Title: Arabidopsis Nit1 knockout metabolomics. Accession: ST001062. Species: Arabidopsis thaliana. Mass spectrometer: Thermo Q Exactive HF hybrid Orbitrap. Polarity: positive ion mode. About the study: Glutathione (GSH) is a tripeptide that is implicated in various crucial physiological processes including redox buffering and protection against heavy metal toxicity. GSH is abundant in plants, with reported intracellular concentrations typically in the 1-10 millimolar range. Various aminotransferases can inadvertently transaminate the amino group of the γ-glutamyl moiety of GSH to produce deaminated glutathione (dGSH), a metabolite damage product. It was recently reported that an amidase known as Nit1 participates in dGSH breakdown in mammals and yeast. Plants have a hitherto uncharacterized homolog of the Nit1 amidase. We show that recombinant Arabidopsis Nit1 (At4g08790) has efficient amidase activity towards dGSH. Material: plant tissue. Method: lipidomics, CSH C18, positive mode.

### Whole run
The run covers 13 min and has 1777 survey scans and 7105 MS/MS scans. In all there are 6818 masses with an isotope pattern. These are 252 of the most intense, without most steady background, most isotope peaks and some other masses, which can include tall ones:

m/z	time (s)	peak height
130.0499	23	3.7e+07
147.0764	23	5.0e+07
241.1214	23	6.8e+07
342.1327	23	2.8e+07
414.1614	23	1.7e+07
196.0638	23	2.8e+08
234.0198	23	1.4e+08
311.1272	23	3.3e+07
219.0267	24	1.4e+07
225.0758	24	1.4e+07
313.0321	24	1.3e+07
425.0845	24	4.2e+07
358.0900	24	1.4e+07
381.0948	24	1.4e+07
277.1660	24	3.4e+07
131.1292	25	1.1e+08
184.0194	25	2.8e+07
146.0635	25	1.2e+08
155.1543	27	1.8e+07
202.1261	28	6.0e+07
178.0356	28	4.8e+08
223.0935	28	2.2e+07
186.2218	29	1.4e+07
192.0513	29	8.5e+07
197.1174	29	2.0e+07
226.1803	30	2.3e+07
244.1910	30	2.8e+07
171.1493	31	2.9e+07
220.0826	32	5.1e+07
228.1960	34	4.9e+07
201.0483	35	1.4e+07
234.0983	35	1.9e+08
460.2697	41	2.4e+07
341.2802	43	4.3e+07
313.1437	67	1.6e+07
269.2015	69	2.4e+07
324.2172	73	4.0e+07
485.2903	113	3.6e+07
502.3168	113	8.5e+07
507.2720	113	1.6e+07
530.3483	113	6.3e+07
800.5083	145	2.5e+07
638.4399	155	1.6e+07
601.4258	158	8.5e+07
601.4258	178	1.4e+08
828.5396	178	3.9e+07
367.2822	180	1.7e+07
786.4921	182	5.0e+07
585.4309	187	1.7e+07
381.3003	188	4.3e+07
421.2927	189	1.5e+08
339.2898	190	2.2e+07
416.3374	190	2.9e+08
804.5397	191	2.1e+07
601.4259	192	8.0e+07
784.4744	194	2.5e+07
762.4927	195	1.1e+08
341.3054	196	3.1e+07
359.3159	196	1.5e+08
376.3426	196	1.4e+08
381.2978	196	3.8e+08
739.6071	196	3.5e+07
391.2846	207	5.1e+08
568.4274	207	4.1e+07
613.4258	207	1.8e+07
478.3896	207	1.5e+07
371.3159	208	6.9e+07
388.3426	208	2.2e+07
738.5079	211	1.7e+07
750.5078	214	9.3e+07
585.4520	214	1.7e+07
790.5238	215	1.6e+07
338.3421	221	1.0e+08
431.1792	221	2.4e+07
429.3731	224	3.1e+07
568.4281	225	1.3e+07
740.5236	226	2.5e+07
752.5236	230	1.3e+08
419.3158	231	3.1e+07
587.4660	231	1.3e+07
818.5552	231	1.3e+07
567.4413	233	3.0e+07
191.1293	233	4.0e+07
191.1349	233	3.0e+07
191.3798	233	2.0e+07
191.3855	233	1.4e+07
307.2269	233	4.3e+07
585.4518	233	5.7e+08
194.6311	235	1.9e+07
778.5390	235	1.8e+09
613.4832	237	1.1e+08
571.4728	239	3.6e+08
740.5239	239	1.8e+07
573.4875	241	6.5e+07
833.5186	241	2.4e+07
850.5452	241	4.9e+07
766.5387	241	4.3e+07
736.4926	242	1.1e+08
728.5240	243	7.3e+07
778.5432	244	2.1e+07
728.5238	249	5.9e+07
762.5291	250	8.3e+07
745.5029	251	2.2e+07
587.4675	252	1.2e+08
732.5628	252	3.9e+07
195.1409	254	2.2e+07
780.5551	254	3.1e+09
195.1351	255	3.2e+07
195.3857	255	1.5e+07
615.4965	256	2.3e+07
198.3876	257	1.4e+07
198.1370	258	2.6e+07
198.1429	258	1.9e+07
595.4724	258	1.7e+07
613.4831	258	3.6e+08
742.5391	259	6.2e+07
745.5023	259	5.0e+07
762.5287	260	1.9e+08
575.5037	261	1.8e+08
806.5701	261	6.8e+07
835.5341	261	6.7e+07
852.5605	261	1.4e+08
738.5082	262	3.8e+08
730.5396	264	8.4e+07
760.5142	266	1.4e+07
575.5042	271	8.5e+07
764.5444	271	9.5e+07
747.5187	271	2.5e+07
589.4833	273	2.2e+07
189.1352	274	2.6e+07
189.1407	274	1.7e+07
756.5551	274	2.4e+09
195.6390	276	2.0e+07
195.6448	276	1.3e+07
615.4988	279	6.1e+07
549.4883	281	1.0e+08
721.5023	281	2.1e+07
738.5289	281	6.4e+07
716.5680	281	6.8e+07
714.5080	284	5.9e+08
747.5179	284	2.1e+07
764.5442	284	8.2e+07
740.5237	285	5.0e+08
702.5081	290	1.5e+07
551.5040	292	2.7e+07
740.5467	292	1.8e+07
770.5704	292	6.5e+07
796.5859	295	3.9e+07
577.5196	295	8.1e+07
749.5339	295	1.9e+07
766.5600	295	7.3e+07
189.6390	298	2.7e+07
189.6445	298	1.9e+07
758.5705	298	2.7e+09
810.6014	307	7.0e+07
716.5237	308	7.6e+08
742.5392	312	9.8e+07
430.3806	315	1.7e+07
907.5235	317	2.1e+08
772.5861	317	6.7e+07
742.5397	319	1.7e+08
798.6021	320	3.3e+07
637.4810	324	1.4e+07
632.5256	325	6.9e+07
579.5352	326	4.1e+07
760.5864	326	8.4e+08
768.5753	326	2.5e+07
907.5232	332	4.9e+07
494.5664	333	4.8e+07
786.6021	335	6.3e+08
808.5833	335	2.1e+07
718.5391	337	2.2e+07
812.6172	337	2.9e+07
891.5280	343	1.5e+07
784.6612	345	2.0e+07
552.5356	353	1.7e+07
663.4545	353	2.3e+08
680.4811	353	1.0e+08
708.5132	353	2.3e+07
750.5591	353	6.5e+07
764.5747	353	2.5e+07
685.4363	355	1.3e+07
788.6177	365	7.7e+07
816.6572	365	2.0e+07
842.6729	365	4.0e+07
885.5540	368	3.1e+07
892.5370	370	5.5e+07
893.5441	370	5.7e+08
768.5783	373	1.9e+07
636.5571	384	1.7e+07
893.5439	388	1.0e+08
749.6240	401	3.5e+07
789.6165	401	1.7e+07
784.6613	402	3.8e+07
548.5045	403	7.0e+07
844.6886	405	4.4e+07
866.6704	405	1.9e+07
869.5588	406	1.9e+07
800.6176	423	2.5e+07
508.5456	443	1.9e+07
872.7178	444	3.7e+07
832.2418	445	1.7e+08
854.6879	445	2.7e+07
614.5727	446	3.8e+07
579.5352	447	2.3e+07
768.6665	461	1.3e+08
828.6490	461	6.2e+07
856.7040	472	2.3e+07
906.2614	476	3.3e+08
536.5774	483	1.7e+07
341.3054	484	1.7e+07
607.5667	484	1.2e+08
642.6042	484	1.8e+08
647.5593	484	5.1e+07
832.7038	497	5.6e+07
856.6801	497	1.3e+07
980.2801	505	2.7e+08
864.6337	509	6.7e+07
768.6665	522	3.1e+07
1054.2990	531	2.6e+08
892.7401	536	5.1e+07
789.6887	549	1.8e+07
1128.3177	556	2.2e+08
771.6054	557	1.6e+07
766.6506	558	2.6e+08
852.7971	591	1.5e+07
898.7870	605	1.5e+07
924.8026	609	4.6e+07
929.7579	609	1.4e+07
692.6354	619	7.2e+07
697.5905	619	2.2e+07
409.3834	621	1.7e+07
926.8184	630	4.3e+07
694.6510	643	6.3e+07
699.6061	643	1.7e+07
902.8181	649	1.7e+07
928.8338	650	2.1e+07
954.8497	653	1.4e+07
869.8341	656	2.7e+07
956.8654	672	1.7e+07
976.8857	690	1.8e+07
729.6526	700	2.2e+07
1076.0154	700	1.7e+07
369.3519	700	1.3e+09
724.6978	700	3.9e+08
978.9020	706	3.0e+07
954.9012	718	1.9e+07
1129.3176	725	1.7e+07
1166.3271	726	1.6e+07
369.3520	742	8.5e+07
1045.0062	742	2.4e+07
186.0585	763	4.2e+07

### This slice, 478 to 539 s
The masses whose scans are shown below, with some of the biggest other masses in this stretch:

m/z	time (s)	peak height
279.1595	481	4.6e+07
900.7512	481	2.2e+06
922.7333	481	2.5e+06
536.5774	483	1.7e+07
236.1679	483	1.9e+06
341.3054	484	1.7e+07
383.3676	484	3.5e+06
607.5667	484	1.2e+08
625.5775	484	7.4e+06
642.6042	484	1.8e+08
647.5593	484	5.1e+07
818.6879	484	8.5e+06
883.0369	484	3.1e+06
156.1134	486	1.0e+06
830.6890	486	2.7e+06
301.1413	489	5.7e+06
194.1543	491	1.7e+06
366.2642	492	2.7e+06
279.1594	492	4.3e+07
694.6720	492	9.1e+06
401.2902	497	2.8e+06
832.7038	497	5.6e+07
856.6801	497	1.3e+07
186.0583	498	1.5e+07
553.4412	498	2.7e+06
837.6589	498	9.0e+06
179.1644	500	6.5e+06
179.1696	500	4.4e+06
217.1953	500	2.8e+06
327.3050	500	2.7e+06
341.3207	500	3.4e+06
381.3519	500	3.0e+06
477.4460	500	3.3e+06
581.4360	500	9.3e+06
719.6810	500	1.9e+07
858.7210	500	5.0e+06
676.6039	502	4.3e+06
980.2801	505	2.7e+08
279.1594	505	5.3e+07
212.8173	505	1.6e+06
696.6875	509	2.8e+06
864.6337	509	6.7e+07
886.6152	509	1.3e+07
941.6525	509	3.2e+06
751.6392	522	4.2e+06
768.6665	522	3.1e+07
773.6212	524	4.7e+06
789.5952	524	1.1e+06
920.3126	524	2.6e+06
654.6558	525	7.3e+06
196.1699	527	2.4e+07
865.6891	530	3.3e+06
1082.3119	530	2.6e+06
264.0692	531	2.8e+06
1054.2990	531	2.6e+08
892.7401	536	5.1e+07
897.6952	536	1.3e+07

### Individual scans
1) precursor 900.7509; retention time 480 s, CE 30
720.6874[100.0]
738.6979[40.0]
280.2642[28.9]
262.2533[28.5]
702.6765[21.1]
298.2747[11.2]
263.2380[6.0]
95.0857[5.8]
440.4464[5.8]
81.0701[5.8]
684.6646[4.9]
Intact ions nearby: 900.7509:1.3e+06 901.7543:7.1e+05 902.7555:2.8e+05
Tentatively the lipid HexCer 46:1;O4 (C52H101NO10, [M+H]+). Estimated probability 0.69.
Peaks: 81.0701: C6H9+ | 95.0857: C7H11+ | 262.2533: C18H32N+ | 263.2380: C18H31O+ | 280.2642: C18H34NO+ | 298.2747: C18H36NO2+ | 440.4464: C28H58NO2+ | 702.6765: C46H88NO3+ | 720.6874: C46H90NO4+ | 738.6979: C46H92NO5+

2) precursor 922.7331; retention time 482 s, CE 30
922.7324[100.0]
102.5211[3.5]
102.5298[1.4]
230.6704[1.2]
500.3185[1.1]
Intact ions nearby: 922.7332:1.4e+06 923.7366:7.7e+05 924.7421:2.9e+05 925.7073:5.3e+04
Appears at about the same time as scan 1, and the two masses fit one molecule, C52H101NO10, as [M+H]+ there and [M+Na]+ here. The ion is then C52H101NNaO10+.

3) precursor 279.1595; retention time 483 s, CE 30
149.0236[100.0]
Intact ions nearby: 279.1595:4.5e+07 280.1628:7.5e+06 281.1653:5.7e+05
Tentatively Dibutyl phthalate, CCCCOC(=O)c1ccccc1C(=O)OCCCC or a related isomer (C16H22O4, [M+H]+). Estimated probability 0.59.
Chance of each structure for C16H22O4 [M+H]+: Dibutyl phthalate, CCCCOC(=O)c1ccccc1C(=O)OCCCC 0.44 | Diisobutyl phthalate, CC(C)COC(=O)c1ccccc1C(=O)OCC(C)C 0.05 | Octyl hydrogen phthalate, CCCCCCCCOC(=O)c1ccccc1C(=O)O 0.05 | something else 0.46
Peaks: 149.0236: C8H5O3+

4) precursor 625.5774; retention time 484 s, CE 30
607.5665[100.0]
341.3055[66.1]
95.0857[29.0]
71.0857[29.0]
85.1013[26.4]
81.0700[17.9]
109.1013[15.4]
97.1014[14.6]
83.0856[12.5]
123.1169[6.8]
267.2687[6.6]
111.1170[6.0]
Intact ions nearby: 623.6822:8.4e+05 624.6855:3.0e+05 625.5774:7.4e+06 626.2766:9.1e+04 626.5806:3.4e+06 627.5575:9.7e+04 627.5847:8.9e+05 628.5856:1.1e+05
[M+H]+ of C39H76O5. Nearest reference: DG 18:0_18:0; the fit is partial.
Peaks: 71.0857: C5H11+ | 81.0700: C6H9+ | 83.0856: C6H11+ | 85.1013: C6H13+ | 95.0857: C7H11+ | 97.1014: C7H13+ | 109.1013: C8H13+ | 111.1170: C8H15+ | 123.1169: C9H15+ | 267.2687: C18H35O+ | 607.5665: C39H75O4+ (loss of H2O)

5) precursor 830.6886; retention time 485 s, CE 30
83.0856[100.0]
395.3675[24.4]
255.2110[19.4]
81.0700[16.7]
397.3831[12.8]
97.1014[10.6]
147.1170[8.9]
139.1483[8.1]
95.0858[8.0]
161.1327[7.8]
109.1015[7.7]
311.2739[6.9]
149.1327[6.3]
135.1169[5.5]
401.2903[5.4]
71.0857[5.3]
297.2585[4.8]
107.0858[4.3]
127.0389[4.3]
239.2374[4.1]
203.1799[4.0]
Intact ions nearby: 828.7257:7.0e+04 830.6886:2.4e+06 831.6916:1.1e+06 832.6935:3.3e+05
Likely 16:0-Glc-Stigmasterol, CCCCCCCCCCCCCCCC(=O)OCC1OC(OC2CCC3(C)C(=CCC4C3CCC3(C)C(C(C)C=CC(CC)C(C)C)CCC43)C2)C(O)C(O)C1O or a close isomer (C51H88O7, [M+NH4]+). Estimated probability 0.86. Likely class: Steroids and steroid derivatives.
Chance of each structure for C51H88O7 [M+NH4]+: 16:0-Glc-Stigmasterol, CCCCCCCCCCCCCCCC(=O)OCC1OC(OC2CCC3(C)C(=CCC4C3CCC3(C)C(C(C)C=CC(CC)C(C)C)CCC43)C2)C(O)C(O)C1O 0.12 | something else 0.88
Peaks: 71.0857: C5H11+ | 81.0700: C6H9+ | 83.0856: C6H11+ | 95.0858: C7H11+ | 97.1014: C7H13+ | 107.0858: C8H11+ | 109.1015: C8H13+ | 127.0389: C6H7O3+ | 135.1169: C10H15+ | 139.1483: C10H19+ | 147.1170: C11H15+ | 149.1327: C11H17+ | 161.1327: C12H17+ | 203.1799: C15H23+ | 239.2374: C16H31O+ | 255.2110: C19H27+ | 297.2585: C22H33+ | 311.2739: C23H35+ | 395.3675: C29H47+ | 397.3831: C29H49+ | 401.2903: C22H41O6+

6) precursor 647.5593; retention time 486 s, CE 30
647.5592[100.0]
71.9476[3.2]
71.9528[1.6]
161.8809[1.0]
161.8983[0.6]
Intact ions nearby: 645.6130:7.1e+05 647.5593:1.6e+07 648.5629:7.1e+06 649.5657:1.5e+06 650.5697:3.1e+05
Elutes with scan 4, and together they fit one molecule, C39H76O5, as [M+H]+ there and [M+Na]+ here. The ion is then C39H76NaO5+.

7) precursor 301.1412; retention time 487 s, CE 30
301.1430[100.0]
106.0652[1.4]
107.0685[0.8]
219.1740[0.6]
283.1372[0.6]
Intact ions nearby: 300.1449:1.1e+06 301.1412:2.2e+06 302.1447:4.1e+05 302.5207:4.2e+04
Tentative composition C16H22NaO4+. This scan alone may not settle the call.

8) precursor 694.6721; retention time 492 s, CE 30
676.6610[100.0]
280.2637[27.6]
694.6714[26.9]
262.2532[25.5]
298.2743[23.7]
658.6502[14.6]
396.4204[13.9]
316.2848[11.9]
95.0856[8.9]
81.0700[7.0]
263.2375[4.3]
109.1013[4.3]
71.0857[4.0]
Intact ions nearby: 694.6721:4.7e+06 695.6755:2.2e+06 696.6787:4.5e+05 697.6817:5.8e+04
Likely the lipid Cer 44:1;O3 (C44H87NO4, [M+H]+). Estimated probability 0.71.
Peaks: 71.0857: C5H11+ | 81.0700: C6H9+ | 95.0856: C7H11+ | 109.1013: C8H13+ | 262.2532: C18H32N+ | 263.2375: C18H31O+ | 280.2637: C18H34NO+ | 298.2743: C18H36NO2+ | 316.2848: C18H38NO3+ | 396.4204: C26H54NO+ | 658.6502: C44H84NO2+ (loss of 2 H2O) | 676.6610: C44H86NO3+ (loss of H2O) | 694.6714: C44H88NO4+ precursor

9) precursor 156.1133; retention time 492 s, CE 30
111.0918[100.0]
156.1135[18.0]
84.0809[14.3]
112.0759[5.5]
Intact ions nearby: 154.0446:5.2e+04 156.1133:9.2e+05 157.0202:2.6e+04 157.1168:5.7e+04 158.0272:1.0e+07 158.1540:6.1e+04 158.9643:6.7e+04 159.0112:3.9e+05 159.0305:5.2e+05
C7H14N3O+; most likely C7H13N3O as [M+H]+. No structure assigned. Estimated probability 0.71. Likely class: Carboxylic acids and derivatives.
Peaks: 84.0809: C5H10N+ (loss of C2H4N2O) | 111.0918: C6H11N2+ (loss of CH3NO) | 112.0759: C6H10NO+ (loss of CH4N2) | 156.1135: C7H14N3O+ precursor

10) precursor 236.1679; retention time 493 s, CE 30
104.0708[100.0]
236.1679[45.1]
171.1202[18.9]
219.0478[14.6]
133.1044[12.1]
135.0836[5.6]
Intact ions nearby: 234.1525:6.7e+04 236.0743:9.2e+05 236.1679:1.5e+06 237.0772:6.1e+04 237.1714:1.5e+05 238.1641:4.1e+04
Ranked ion formulas (unconfirmed): C11H26NO2S+ 0.88. If right, neutral C11H25NO2S, [M+H]+. If C11H26NO2S+: assigned ions: 171.1202 C10H19S+, 135.0836 C6H15OS+, 133.1044 C7H17S+, 104.0708 C4H10NO2+.

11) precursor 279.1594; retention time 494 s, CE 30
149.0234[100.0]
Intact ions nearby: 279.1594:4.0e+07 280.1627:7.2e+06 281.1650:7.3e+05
Tentatively Dibutyl phthalate, CCCCOC(=O)c1ccccc1C(=O)OCCCC or a related isomer (C16H22O4, [M+H]+). Estimated probability 0.57. Likely class: Benzene and substituted derivatives.
Chance of each structure for C16H22O4 [M+H]+: Dibutyl phthalate, CCCCOC(=O)c1ccccc1C(=O)OCCCC 0.44 | Diisobutyl phthalate, CC(C)COC(=O)c1ccccc1C(=O)OCC(C)C 0.05 | Octyl hydrogen phthalate, CCCCCCCCOC(=O)c1ccccc1C(=O)O 0.04 | something else 0.47
Peaks: 149.0234: C8H5O3+

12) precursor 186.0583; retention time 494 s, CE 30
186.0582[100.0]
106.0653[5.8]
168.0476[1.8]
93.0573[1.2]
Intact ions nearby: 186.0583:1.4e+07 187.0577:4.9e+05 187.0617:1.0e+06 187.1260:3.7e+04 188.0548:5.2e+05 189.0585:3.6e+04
Tentative composition C8H12NO2S+. This spectrum alone may not be enough to confirm it. Estimated probability 0.76.
Peaks: 93.0573: C6H7N+• | 106.0653: C7H8N+ (loss of CH4O2S) | 168.0476: C8H10NOS+ (loss of H2O) | 186.0582: C8H12NO2S+ precursor

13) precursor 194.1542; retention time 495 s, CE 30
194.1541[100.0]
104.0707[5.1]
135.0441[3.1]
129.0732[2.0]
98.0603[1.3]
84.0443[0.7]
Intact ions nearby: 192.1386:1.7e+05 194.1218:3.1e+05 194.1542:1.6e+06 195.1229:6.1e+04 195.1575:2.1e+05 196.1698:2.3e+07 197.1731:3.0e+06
Tentative composition C12H20NO+. This spectrum alone may not be enough to confirm it.

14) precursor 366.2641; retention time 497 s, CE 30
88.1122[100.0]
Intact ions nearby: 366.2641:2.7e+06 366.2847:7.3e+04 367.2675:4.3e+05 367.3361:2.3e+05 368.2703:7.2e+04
Tentative composition C21H36NO4+. Estimated probability 0.74.
Peaks: 88.1122: C5H14N+

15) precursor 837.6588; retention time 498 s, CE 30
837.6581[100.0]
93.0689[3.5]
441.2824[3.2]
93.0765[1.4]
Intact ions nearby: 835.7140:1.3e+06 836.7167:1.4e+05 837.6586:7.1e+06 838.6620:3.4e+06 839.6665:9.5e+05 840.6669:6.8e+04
Tentative composition C51H90NaO7+.

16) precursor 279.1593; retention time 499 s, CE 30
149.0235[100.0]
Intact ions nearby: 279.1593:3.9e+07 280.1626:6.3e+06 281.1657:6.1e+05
Tentatively Dibutyl phthalate, CCCCOC(=O)c1ccccc1C(=O)OCCCC or a related isomer (C16H22O4, [M+H]+). Estimated probability 0.60.
Chance of each structure for C16H22O4 [M+H]+: Dibutyl phthalate, CCCCOC(=O)c1ccccc1C(=O)OCCCC 0.44 | Diisobutyl phthalate, CC(C)COC(=O)c1ccccc1C(=O)OCC(C)C 0.06 | Octyl hydrogen phthalate, CCCCCCCCOC(=O)c1ccccc1C(=O)O 0.05 | something else 0.45
Peaks: 149.0235: C8H5O3+

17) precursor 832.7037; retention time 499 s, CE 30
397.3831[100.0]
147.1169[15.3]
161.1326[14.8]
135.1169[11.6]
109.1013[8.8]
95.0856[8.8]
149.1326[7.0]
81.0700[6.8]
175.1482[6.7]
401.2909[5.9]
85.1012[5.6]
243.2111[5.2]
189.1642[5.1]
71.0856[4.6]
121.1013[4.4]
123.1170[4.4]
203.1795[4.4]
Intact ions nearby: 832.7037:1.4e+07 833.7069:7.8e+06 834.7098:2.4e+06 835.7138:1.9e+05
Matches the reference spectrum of Sitoindoside I. Formula C51H90O7, ion [M+NH4]+, structure CCCCCCCCCCCCCCCC(=O)OCC1OC(OC2CCC3(C)C(=CCC4C3CCC3(C)C(C(C)CCC(CC)C(C)C)CCC43)C2)C(O)C(O)C1O. Chain isomers are possible.
Peaks: 81.0700: C6H9+ | 85.1012: C6H13+ | 95.0856: C7H11+ | 109.1013: C8H13+ | 121.1013: C9H13+ | 135.1169: C10H15+ | 147.1169: C11H15+ | 149.1326: C11H17+ | 161.1326: C12H17+ | 175.1482: C13H19+ | 189.1642: C14H21+ | 203.1795: C15H23+ | 243.2111: C18H27+ | 397.3831: C29H49+ | 401.2909: C22H41O6+

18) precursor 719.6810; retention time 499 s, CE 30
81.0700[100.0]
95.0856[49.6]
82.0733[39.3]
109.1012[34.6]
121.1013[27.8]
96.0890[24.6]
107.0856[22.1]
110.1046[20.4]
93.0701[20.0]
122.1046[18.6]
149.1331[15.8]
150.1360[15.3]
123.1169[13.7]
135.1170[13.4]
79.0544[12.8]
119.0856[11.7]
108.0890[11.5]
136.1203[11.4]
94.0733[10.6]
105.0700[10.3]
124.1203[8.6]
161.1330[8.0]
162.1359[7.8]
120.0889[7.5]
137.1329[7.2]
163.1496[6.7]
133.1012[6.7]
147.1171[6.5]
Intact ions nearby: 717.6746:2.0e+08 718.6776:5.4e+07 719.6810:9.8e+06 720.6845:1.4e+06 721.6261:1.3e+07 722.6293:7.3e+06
Low-mass fragments fit 161.1330 C12H17+, 149.1331 C11H17+, 147.1171 C11H15+, 137.1329 C10H17+, 135.1170 C10H15+, 133.1012 C10H13+, 123.1169 C9H15+, 121.1013 C9H13+, 119.0856 C9H11+, 109.1012 C8H13+, 107.0856 C8H11+, 105.0700 C8H9+, 95.0856 C7H11+, 93.0701 C7H9+, 81.0700 C6H9+, 79.0544 C6H7+.

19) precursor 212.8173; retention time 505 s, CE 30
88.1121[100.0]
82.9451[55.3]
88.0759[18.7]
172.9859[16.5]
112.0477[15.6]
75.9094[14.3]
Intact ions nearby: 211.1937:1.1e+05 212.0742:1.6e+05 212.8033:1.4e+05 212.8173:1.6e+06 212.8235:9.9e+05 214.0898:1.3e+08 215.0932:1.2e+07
Unknown.

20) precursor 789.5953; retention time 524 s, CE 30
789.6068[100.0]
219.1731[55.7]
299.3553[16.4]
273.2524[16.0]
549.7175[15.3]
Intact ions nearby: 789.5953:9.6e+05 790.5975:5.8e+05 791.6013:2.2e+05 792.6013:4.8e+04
Tentative composition C53H82KO2+. Another ion of the same compound would help confirm this.

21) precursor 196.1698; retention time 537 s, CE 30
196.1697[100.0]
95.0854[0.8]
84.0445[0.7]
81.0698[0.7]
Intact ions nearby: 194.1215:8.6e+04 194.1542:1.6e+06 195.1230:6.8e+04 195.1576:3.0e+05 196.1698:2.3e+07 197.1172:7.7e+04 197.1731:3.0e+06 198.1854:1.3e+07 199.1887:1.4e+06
The ion is C12H22NO+. Estimated probability 1.00.
Peaks: 81.0698: C6H9+ | 84.0445: C4H6NO+ | 95.0854: C7H11+ | 196.1697: C12H22NO+ precursor

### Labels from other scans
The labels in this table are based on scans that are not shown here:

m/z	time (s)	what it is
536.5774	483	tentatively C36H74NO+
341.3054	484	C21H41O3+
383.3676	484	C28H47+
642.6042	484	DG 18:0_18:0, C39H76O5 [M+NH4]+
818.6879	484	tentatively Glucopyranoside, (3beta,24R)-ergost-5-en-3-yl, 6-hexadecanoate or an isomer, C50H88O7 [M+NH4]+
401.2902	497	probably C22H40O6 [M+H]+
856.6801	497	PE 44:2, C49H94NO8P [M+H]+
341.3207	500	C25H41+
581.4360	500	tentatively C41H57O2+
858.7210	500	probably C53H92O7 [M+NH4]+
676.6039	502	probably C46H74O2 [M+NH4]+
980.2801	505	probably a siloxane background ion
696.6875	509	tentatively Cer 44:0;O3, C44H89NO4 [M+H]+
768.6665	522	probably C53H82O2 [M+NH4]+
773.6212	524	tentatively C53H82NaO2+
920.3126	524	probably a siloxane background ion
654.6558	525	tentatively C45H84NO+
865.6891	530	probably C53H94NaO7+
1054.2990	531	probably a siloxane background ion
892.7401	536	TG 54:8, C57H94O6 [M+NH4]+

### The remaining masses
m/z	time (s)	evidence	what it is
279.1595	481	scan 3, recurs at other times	tentatively Dibutyl phthalate or an isomer, C16H22O4 [M+H]+, usually a lab contaminant (perhaps background, or a peak's tail)
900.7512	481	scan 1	tentatively HexCer 46:1;O4, C52H101NO10 [M+H]+
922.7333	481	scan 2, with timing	probably [M+Na]+ of the molecule that gives 900.7512 (tentatively HexCer 46:1;O4)
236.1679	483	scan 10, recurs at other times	not assigned (perhaps background, or a peak's tail)
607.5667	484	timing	probably [M+H-H2O]+ of the molecule that gives 642.6042 (DG 18:0_18:0)
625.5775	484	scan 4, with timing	probably [M+H]+ of the molecule that gives 642.6042 (DG 18:0_18:0)
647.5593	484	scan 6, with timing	probably [M+Na]+ of the molecule that gives 642.6042 (DG 18:0_18:0)
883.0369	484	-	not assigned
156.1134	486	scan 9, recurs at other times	probably C7H13N3O [M+H]+ (perhaps background, or a peak's tail)
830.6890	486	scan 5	likely 16:0-Glc-Stigmasterol or an isomer, C51H88O7 [M+NH4]+
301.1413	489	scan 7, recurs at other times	tentatively C16H22NaO4+ (perhaps background, or a peak's tail)
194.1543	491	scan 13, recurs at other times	tentatively C12H20NO+ (perhaps background, or a peak's tail)
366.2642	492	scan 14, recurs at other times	tentatively C21H36NO4+ (perhaps background, or a peak's tail)
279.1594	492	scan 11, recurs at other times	tentatively Dibutyl phthalate or an isomer, C16H22O4 [M+H]+, usually a lab contaminant (perhaps background, or a peak's tail)
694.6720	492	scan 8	likely Cer 44:1;O3, C44H87NO4 [M+H]+
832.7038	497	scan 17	putatively Sitoindoside I or an isomer, C51H90O7 [M+NH4]+
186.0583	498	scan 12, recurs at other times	tentatively C8H12NO2S+ (perhaps background, or a peak's tail)
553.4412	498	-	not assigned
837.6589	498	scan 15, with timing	probably [M+Na]+ of the molecule that gives 832.7038 (putatively Sitoindoside I or an isomer)
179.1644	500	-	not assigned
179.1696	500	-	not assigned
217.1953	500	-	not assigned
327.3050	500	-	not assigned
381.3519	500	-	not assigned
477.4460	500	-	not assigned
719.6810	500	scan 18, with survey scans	probably an isotope peak of 716.6718
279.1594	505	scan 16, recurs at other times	tentatively Dibutyl phthalate or an isomer, C16H22O4 [M+H]+, usually a lab contaminant (perhaps background, or a peak's tail)
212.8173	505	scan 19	not assigned
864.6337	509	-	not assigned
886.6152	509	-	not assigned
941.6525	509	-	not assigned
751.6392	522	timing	probably [M+H]+ of the molecule that gives 768.6665 (C53H82O2)
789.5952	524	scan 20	tentatively C53H82KO2+
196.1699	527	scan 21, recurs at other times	C12H22NO+ (perhaps background, or a peak's tail)
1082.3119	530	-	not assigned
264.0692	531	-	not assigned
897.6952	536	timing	probably [M+Na]+ of the molecule that gives 892.7401 (TG 54:8)

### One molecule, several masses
- At 481 s, 2 masses probably come from one molecule, tentatively HexCer 46:1;O4 (C52H101NO10): 900.7512 [M+H]+ and 922.7333 [M+Na]+.
- At 484 s, 4 masses probably come from one molecule, DG 18:0_18:0 (C39H76O5): 642.6042 [M+NH4]+, 625.5775 [M+H]+, 647.5593 [M+Na]+ and 607.5667 [M+H-H2O]+.
- At 497 s, 2 masses probably come from one molecule, putatively Sitoindoside I or an isomer (C51H90O7): 832.7038 [M+NH4]+ and 837.6589 [M+Na]+.
- At 522 s, 2 masses probably come from one molecule, C53H82O2: 768.6665 [M+NH4]+ and 751.6392 [M+H]+.
- At 536 s, 2 masses probably come from one molecule, TG 54:8 (C57H94O6): 892.7401 [M+NH4]+ and 897.6952 [M+Na]+.